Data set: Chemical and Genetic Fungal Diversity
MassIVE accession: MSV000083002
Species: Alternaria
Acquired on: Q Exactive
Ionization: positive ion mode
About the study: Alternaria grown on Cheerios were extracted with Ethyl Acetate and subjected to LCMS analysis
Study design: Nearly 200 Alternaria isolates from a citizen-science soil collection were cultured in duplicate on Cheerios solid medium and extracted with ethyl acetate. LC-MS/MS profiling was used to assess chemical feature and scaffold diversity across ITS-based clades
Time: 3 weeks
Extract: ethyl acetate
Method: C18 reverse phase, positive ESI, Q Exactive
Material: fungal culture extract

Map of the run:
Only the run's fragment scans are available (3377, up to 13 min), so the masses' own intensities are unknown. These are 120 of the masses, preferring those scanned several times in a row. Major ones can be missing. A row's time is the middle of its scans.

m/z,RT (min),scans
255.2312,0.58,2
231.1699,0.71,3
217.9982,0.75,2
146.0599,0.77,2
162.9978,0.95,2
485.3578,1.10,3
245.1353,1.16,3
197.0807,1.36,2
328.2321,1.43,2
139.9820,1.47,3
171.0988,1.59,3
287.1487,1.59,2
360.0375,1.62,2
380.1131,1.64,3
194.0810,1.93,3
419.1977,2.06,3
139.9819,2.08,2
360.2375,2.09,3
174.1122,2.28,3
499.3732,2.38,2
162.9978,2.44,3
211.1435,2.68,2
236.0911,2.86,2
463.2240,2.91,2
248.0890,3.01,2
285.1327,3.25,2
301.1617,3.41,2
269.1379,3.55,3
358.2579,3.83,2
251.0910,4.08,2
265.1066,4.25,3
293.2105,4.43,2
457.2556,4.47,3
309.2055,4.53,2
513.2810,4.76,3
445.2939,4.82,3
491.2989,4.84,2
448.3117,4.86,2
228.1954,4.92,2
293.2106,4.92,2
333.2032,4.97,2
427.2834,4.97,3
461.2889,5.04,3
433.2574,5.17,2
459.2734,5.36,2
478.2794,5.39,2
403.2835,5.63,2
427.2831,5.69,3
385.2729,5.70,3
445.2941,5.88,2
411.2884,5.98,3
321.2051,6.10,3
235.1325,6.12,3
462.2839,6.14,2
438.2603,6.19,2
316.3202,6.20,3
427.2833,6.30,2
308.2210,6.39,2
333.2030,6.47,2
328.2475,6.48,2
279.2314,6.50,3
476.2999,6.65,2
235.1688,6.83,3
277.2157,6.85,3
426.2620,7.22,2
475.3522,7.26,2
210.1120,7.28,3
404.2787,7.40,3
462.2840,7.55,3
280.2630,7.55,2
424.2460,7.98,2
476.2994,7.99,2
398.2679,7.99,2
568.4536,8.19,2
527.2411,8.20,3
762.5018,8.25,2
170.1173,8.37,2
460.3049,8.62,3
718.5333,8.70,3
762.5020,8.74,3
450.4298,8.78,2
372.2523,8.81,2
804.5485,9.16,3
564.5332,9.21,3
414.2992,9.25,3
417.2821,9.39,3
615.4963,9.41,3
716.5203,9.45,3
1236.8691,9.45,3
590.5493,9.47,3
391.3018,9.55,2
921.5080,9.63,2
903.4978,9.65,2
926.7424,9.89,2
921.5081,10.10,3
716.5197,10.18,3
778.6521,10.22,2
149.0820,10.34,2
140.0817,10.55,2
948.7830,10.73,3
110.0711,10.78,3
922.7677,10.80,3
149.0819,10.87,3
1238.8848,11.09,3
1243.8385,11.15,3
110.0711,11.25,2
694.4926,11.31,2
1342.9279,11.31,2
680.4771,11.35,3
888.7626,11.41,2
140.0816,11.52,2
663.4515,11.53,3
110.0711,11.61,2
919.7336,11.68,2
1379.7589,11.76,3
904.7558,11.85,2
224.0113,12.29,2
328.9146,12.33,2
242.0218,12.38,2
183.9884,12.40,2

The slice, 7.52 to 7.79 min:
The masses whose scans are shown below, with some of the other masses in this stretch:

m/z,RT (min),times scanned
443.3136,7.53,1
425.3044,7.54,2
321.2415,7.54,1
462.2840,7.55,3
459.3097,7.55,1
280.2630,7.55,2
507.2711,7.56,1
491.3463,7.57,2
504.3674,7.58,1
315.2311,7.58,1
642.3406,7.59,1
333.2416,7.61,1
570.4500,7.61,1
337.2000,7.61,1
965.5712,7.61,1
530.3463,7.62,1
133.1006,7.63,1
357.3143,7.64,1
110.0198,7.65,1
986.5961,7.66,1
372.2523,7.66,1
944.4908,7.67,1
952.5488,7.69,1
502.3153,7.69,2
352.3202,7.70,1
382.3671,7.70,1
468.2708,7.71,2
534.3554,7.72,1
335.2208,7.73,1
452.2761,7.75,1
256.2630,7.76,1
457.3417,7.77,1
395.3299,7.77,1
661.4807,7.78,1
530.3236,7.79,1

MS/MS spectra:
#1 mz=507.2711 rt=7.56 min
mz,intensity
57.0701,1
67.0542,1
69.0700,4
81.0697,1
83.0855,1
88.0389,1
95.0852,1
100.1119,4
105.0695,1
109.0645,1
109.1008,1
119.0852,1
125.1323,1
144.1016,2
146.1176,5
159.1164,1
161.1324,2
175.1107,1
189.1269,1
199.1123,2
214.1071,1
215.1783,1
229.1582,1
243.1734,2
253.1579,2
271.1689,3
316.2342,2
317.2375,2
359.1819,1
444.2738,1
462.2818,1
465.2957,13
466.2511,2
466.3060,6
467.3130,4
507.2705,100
Fragments with one fitting formula: 161.1324 C12H17+, 159.1164 C12H15+, 146.1176 C7H16NO2+, 144.1016 C7H14NO2+, 125.1323 C9H17+, 119.0852 C9H11+, 109.1008 C8H13+, 109.0645 C7H9O+, 105.0695 C8H9+, 100.1119 C6H14N+, 95.0852 C7H11+, 88.0389 C3H6NO2+, 83.0855 C6H11+, 81.0697 C6H9+, 69.0700 C5H9+, 67.0542 C5H7+, 57.0701 C4H9+. Formula: undetermined. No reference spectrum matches.

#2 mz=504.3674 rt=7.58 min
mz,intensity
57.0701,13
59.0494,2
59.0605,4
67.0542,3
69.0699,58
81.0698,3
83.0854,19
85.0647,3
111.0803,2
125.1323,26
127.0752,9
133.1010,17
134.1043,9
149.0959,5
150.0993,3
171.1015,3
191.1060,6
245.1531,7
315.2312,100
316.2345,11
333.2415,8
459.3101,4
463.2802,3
C30H50NO5+; most likely C30H46O5 as [M+NH4]+. No structure assigned.
Assigned peaks:
- 57.0701: C4H9+
- 69.0699: C5H9+
- 83.0854: C6H11+
- 125.1323: C9H17+
- 127.0752: C7H11O2+
- 133.1010: C10H13+
- 149.0959: C10H13O+
- 191.1060: C12H15O2+
- 245.1531: C16H21O2+
- 315.2312: C21H31O2+
- 333.2415: C21H33O3+

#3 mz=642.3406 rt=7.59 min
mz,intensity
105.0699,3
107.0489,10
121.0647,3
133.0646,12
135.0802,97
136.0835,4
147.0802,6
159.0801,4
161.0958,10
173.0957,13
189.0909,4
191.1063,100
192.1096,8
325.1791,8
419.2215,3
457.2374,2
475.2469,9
Likely CC(C)(c1ccc(OCC(O)COc2ccc(C(C)(C)c3ccc(OCC4CO4)cc3)cc2)cc1)c1ccc(OCC2CO2)cc1 (C39H44O7, [M+NH4]+). Likely class: Benzene and substituted derivatives.
Candidates for C39H44O7 [M+NH4]+, with the chance of each:
- CC(C)(c1ccc(OCC(O)COc2ccc(C(C)(C)c3ccc(OCC4CO4)cc3)cc2)cc1)c1ccc(OCC2CO2)cc1 (0.70)
- other (0.30)
Assigned peaks:
- 107.0489: C7H7O+
- 133.0646: C9H9O+
- 135.0802: C9H11O+
- 147.0802: C10H11O+
- 159.0801: C11H11O+
- 161.0958: C11H13O+
- 173.0957: C12H13O+
- 191.1063: C12H15O2+
- 325.1791: C21H25O3+
- 475.2469: C30H35O5+

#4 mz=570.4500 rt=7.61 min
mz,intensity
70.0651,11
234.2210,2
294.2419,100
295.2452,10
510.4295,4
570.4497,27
Formula candidates: C36H60NO4+, score 0.87. Under C36H60NO4+: assigned product ions: 510.4295 C34H56NO2+, 294.2419 C18H32NO2+. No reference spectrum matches.

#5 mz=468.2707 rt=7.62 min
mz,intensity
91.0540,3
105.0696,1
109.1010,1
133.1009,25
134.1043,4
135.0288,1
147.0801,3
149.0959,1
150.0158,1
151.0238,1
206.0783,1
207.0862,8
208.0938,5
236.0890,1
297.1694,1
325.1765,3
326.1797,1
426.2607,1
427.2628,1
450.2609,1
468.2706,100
C26H39NNaO5+; most likely C26H39NO5 as [M+Na]+. No structure assigned. A better scan would help confirm this.
Assigned peaks:
- 91.0540: C7H7+
- 133.1009: C10H13+
- 135.0288: C4H7O5+
- 147.0801: C10H11O+
- 208.0938: C9H15NNaO3+
- 325.1765: C19H26NaO3+
- 426.2607: C24H37NNaO4+
- 450.2609: C26H37NNaO4+
- 468.2706: C26H39NNaO5+ precursor

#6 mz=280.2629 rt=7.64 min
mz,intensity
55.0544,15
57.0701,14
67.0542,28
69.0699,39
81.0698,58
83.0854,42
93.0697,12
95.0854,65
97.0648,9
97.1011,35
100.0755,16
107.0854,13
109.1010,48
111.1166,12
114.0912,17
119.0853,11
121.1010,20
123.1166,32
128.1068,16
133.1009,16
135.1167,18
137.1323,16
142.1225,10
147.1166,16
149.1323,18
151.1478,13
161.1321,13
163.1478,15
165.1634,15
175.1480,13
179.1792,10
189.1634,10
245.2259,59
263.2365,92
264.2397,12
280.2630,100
A weak lead: FA 18:2 amide, C18H33NO, [M+H]+.
Assigned peaks:
- 55.0544: C4H7+
- 57.0701: C4H9+
- 67.0542: C5H7+
- 69.0699: C5H9+
- 81.0698: C6H9+
- 83.0854: C6H11+
- 93.0697: C7H9+
- 95.0854: C7H11+
- 97.0648: C6H9O+
- 97.1011: C7H13+
- 100.0755: C5H10NO+
- 107.0854: C8H11+
- 109.1010: C8H13+
- 111.1166: C8H15+
- 114.0912: C6H12NO+
- 119.0853: C9H11+
- 123.1166: C9H15+
- 128.1068: C7H14NO+
- 133.1009: C10H13+
- 135.1167: C10H15+
- 137.1323: C10H17+
- 142.1225: C8H16NO+
- 147.1166: C11H15+
- 149.1323: C11H17+
- 151.1478: C11H19+
- 163.1478: C12H19+
- 165.1634: C12H21+
- 179.1792: C13H23+
- 245.2259: C18H29+
- 263.2365: C18H31O+
- 280.2630: C18H34NO+ precursor

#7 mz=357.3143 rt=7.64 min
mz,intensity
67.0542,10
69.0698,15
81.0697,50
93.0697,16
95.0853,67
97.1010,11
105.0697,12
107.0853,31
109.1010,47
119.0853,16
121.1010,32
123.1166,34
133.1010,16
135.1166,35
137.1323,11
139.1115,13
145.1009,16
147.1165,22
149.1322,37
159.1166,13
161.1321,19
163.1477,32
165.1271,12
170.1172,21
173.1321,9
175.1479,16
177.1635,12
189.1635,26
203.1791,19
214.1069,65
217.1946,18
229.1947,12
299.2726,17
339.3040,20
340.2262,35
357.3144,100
C25H41O+; most likely C25H40O as [M+H]+. No structure assigned.
Assigned peaks:
- 67.0542: C5H7+
- 69.0698: C5H9+
- 81.0697: C6H9+
- 93.0697: C7H9+
- 95.0853: C7H11+
- 97.1010: C7H13+
- 105.0697: C8H9+
- 107.0853: C8H11+
- 109.1010: C8H13+
- 119.0853: C9H11+
- 123.1166: C9H15+
- 133.1010: C10H13+
- 135.1166: C10H15+
- 137.1323: C10H17+
- 139.1115: C9H15O+
- 145.1009: C11H13+
- 147.1165: C11H15+
- 149.1322: C11H17+
- 159.1166: C12H15+
- 161.1321: C12H17+
- 163.1477: C12H19+
- 165.1271: C11H17O+
- 173.1321: C13H17+
- 175.1479: C13H19+
- 177.1635: C13H21+
- 189.1635: C14H21+
- 203.1791: C15H23+
- 217.1946: C16H25+
- 229.1947: C17H25+
- 299.2726: C22H35+
- 339.3040: C25H39+
- 357.3144: C25H41O+ precursor

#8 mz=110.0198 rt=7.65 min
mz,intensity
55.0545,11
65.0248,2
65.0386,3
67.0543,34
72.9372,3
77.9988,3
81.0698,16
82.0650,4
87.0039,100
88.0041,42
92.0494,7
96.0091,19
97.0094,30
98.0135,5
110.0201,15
Likely inorganic or metal-containing ion. A better scan would help confirm this.

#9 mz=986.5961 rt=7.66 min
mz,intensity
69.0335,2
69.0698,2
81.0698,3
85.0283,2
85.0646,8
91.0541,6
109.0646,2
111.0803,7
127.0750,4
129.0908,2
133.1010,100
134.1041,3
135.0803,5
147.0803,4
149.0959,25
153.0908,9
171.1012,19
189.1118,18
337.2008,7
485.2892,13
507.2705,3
Likely CCCc1ccc(C2OC(C(O)CO)C3OC(c4ccc(CCC)cc4)OC(CCC)C3O2)cc1 (C29H40O6, [2M+NH4]+). Another ion of the same compound would help confirm this.
Assigned peaks:
- 85.0646: C5H9O+
- 91.0541: C7H7+ benzyl/tropylium
- 111.0803: C7H11O+
- 133.1010: C10H13+
- 135.0803: C9H11O+
- 149.0959: C10H13O+
- 153.0908: C9H13O2+
- 171.1012: C9H15O3+
- 189.1118: C9H17O4+
- 337.2008: C19H29O5+
- 485.2892: C29H41O6+

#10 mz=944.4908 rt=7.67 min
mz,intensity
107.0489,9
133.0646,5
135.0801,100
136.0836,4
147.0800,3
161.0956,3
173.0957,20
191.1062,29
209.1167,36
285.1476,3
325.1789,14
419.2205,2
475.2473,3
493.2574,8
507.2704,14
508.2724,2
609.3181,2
C57H70NO11+; most likely C57H66O11 as [M+NH4]+. No structure assigned.
Candidates for C57H66O11 [M+NH4]+, with the chance of each:
- CC(C)(c1ccc(OCC(O)CO)cc1)c1ccc(OCC(O)COc2ccc(C(C)(C)c3ccc(OCC(O)COc4ccc(C(C)(C)c5ccc(OCC6CO6)cc5)cc4)cc3)cc2)cc1 (in silico) (0.16)
- other (0.84)
Assigned peaks:
- 107.0489: C7H7O+
- 133.0646: C9H9O+
- 135.0801: C9H11O+
- 173.0957: C12H13O+
- 191.1062: C12H15O2+
- 209.1167: C12H17O3+
- 325.1789: C21H25O3+
- 493.2574: C30H37O6+

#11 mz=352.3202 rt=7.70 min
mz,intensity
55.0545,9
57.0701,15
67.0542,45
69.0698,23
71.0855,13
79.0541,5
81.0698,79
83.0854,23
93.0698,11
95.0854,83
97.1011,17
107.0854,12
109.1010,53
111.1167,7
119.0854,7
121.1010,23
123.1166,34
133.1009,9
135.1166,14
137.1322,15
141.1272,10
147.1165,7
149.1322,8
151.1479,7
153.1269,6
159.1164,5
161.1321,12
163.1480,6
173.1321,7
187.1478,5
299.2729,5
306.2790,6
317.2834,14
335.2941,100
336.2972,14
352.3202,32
A weak lead: FA 22:3, C22H38O2, [M+NH4]+.
Assigned peaks:
- 55.0545: C4H7+
- 57.0701: C4H9+
- 67.0542: C5H7+
- 69.0698: C5H9+
- 71.0855: C5H11+
- 79.0541: C6H7+
- 81.0698: C6H9+
- 83.0854: C6H11+
- 93.0698: C7H9+
- 95.0854: C7H11+
- 97.1011: C7H13+
- 107.0854: C8H11+
- 109.1010: C8H13+
- 111.1167: C8H15+
- 119.0854: C9H11+
- 123.1166: C9H15+
- 133.1009: C10H13+
- 135.1166: C10H15+
- 137.1322: C10H17+
- 141.1272: C9H17O+
- 147.1165: C11H15+
- 149.1322: C11H17+
- 151.1479: C11H19+
- 153.1269: C10H17O+
- 159.1164: C12H15+
- 161.1321: C12H17+
- 163.1480: C12H19+
- 173.1321: C13H17+
- 187.1478: C14H19+
- 299.2729: C22H35+
- 306.2790: C20H36NO+
- 317.2834: C22H37O+
- 335.2941: C22H39O2+
- 352.3202: C22H42NO2+ precursor

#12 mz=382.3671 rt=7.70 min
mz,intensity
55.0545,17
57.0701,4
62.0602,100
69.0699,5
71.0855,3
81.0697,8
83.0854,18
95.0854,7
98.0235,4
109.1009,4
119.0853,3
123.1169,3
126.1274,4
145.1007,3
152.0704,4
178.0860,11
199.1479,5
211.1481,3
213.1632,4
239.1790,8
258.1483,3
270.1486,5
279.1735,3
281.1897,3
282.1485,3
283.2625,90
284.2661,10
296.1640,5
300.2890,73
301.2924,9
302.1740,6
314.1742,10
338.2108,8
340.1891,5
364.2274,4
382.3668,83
Level 3: NAE 22:1 | C24H47NO2 | [M+H]+.
Assigned peaks:
- 55.0545: C4H7+
- 62.0602: C2H8NO+
- 69.0699: C5H9+
- 81.0697: C6H9+
- 83.0854: C6H11+
- 95.0854: C7H11+
- 126.1274: C8H16N+
- 283.2625: C18H35O2+
- 300.2890: C18H38NO2+
- 382.3668: C24H48NO2+ precursor

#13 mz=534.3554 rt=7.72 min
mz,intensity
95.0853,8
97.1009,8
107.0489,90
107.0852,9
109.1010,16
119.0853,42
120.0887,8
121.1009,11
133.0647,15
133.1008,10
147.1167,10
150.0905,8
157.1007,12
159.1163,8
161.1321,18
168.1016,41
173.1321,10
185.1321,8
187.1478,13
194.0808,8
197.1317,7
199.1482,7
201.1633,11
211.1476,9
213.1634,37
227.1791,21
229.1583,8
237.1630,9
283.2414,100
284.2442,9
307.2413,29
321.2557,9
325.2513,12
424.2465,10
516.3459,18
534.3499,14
Neutral losses: H2O to 516.3459. Formula candidates: C27H53NO7P+, score 0.56; C34H48NO4+, score 0.42. The first would be C27H52NO7P as [M+H]+. Under C27H53NO7P+: fragments: 424.2465 C19H39NO7P+, 321.2557 C17H38O3P+, 283.2414 C21H31+, 237.1630 C18H21+, 229.1583 C16H21O+, 227.1791 C17H23+, 213.1634 C16H21+, 211.1476 C16H19+, 201.1633 C15H21+, 199.1482 C15H19+, 197.1317 C15H17+, 194.0808 C10H12NO3+, 187.1478 C14H19+, 185.1321 C14H17+, 173.1321 C13H17+, 168.1016 C9H14NO2+, 161.1321 C12H17+, 159.1163 C12H15+, 157.1007 C12H13+, 150.0905 C9H12NO+, 147.1167 C11H15+, 133.1008 C10H13+, 133.0647 C9H9O+, 119.0853 C9H11+, 109.1010 C8H13+, 107.0852 C8H11+, 107.0489 C7H7O+, 97.1009 C7H13+, 95.0853 C7H11+. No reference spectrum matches.

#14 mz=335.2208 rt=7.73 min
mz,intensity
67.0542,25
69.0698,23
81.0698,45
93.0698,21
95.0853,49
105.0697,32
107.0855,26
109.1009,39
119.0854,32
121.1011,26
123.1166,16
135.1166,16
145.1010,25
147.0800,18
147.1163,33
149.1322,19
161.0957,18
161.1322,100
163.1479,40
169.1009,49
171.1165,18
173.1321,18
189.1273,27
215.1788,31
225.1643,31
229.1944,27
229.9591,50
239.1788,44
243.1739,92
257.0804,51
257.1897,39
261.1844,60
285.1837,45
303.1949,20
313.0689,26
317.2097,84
Composition C20H31O4+; not identified further.
Assigned peaks:
- 67.0542: C5H7+
- 69.0698: C5H9+
- 81.0698: C6H9+
- 93.0698: C7H9+
- 95.0853: C7H11+
- 105.0697: C8H9+
- 107.0855: C8H11+
- 109.1009: C8H13+
- 119.0854: C9H11+
- 123.1166: C9H15+
- 135.1166: C10H15+
- 145.1010: C11H13+
- 147.0800: C10H11O+
- 147.1163: C11H15+
- 149.1322: C11H17+
- 161.0957: C11H13O+
- 161.1322: C12H17+
- 163.1479: C12H19+
- 169.1009: C13H13+
- 171.1165: C13H15+
- 173.1321: C13H17+
- 189.1273: C13H17O+
- 215.1788: C16H23+
- 225.1643: C17H21+
- 229.1944: C17H25+
- 239.1788: C18H23+
- 243.1739: C17H23O+
- 257.1897: C18H25O+
- 261.1844: C17H25O2+
- 285.1837: C19H25O2+
- 303.1949: C19H27O3+
- 317.2097: C20H29O3+

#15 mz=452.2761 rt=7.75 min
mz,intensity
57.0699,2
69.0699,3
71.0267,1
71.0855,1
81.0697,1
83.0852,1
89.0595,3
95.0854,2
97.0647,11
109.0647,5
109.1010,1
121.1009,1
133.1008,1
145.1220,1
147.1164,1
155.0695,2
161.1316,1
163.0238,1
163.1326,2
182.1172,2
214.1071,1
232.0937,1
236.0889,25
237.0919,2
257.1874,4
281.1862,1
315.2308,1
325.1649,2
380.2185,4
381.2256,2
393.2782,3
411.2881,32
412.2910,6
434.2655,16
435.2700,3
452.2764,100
C26H39NNaO4+; most likely C26H39NO4 as [M+Na]+. No structure assigned.
Assigned peaks:
- 57.0699: C4H9+
- 69.0699: C5H9+
- 71.0855: C5H11+
- 81.0697: C6H9+
- 83.0852: C6H11+
- 95.0854: C7H11+
- 97.0647: C6H9O+
- 109.0647: C7H9O+
- 133.1008: C10H13+
- 145.1220: C8H17O2+
- 155.0695: C8H11O3+
- 161.1316: C12H17+
- 163.1326: C8H19O3+
- 182.1172: C10H16NO2+
- 232.0937: C11H15NNaO3+
- 236.0889: C10H15NNaO4+
- 257.1874: C16H26NaO+
- 380.2185: C22H31NNaO3+
- 434.2655: C26H37NNaO3+
- 452.2764: C26H39NNaO4+ precursor

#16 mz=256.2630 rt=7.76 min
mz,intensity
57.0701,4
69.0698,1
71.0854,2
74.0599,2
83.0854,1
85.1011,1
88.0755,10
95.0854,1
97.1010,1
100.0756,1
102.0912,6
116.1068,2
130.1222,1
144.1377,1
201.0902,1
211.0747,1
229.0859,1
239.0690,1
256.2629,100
C16H33NO, seen as [M+H]+. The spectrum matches Palmitamide, CCCCCCCCCCCCCCCC(N)=O (MSI level 2). Branching and double-bond position are not determined by this spectrum.
Assigned peaks:
- 57.0701: C4H9+
- 69.0698: C5H9+
- 71.0854: C5H11+
- 74.0599: C3H8NO+
- 83.0854: C6H11+
- 85.1011: C6H13+
- 88.0755: C4H10NO+
- 95.0854: C7H11+
- 97.1010: C7H13+
- 100.0756: C5H10NO+
- 102.0912: C5H12NO+
- 116.1068: C6H14NO+
- 130.1222: C7H16NO+
- 144.1377: C8H18NO+
- 256.2629: C16H34NO+ precursor

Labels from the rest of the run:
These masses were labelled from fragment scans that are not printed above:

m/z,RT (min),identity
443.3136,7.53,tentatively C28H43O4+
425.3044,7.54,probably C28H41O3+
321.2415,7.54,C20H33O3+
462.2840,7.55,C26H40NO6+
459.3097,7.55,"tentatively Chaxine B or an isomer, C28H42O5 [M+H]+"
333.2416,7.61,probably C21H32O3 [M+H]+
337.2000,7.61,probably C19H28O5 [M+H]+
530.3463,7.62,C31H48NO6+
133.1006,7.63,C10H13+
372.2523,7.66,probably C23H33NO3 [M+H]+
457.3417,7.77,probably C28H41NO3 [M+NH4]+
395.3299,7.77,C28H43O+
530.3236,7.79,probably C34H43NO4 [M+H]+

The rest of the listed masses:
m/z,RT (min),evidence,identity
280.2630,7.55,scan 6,"tentatively FA 18:2 amide, C18H33NO [M+H]+"
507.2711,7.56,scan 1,unknown
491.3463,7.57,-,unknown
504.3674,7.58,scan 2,probably C30H46O5 [M+NH4]+
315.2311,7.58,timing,probably [M+H-H2O]+ of the molecule that gives 333.2416 (C21H32O3)
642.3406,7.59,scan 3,"likely CC(C)(c1ccc(OCC(O)COc2ccc(C(C)(C)c3ccc(OCC4CO4)cc3)cc2)cc1)c1ccc(OCC2CO2)cc1, C39H44O7 [M+NH4]+, usually a lab contaminant"
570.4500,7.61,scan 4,unknown
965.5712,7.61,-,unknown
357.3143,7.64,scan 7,probably C25H40O [M+H]+
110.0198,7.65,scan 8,probably an inorganic or metal-containing ion
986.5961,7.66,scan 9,"likely CCCc1ccc(C2OC(C(O)CO)C3OC(c4ccc(CCC)cc4)OC(CCC)C3O2)cc1, C29H40O6 [2M+NH4]+"
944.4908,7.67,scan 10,probably C57H66O11 [M+NH4]+
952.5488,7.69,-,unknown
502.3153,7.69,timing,probably [M+NH4]+ of the molecule that gives 986.5961 (C29H40O6)
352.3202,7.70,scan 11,"tentatively FA 22:3, C22H38O2 [M+NH4]+"
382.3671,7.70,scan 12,"NAE 22:1, C24H47NO2 [M+H]+"
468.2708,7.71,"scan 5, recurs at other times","probably C26H39NO5 [M+Na]+ (perhaps background, or a peak's tail)"
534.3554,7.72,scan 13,unknown
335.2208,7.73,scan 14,C20H31O4+
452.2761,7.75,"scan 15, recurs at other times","probably C26H39NO4 [M+Na]+ (perhaps background, or a peak's tail)"
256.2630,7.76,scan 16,"putatively Palmitamide or an isomer, C16H33NO [M+H]+, usually a lab contaminant"
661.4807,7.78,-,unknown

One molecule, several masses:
- At 7.61 min, 2 masses probably come from one molecule, C21H32O3: 333.2416 [M+H]+ and 315.2311 [M+H-H2O]+.
- At 7.66 min, 2 masses probably come from one molecule, likely CCCc1ccc(C2OC(C(O)CO)C3OC(c4ccc(CCC)cc4)OC(CCC)C3O2)cc1 (C29H40O6): 986.5961 [2M+NH4]+ and 502.3153 [M+NH4]+.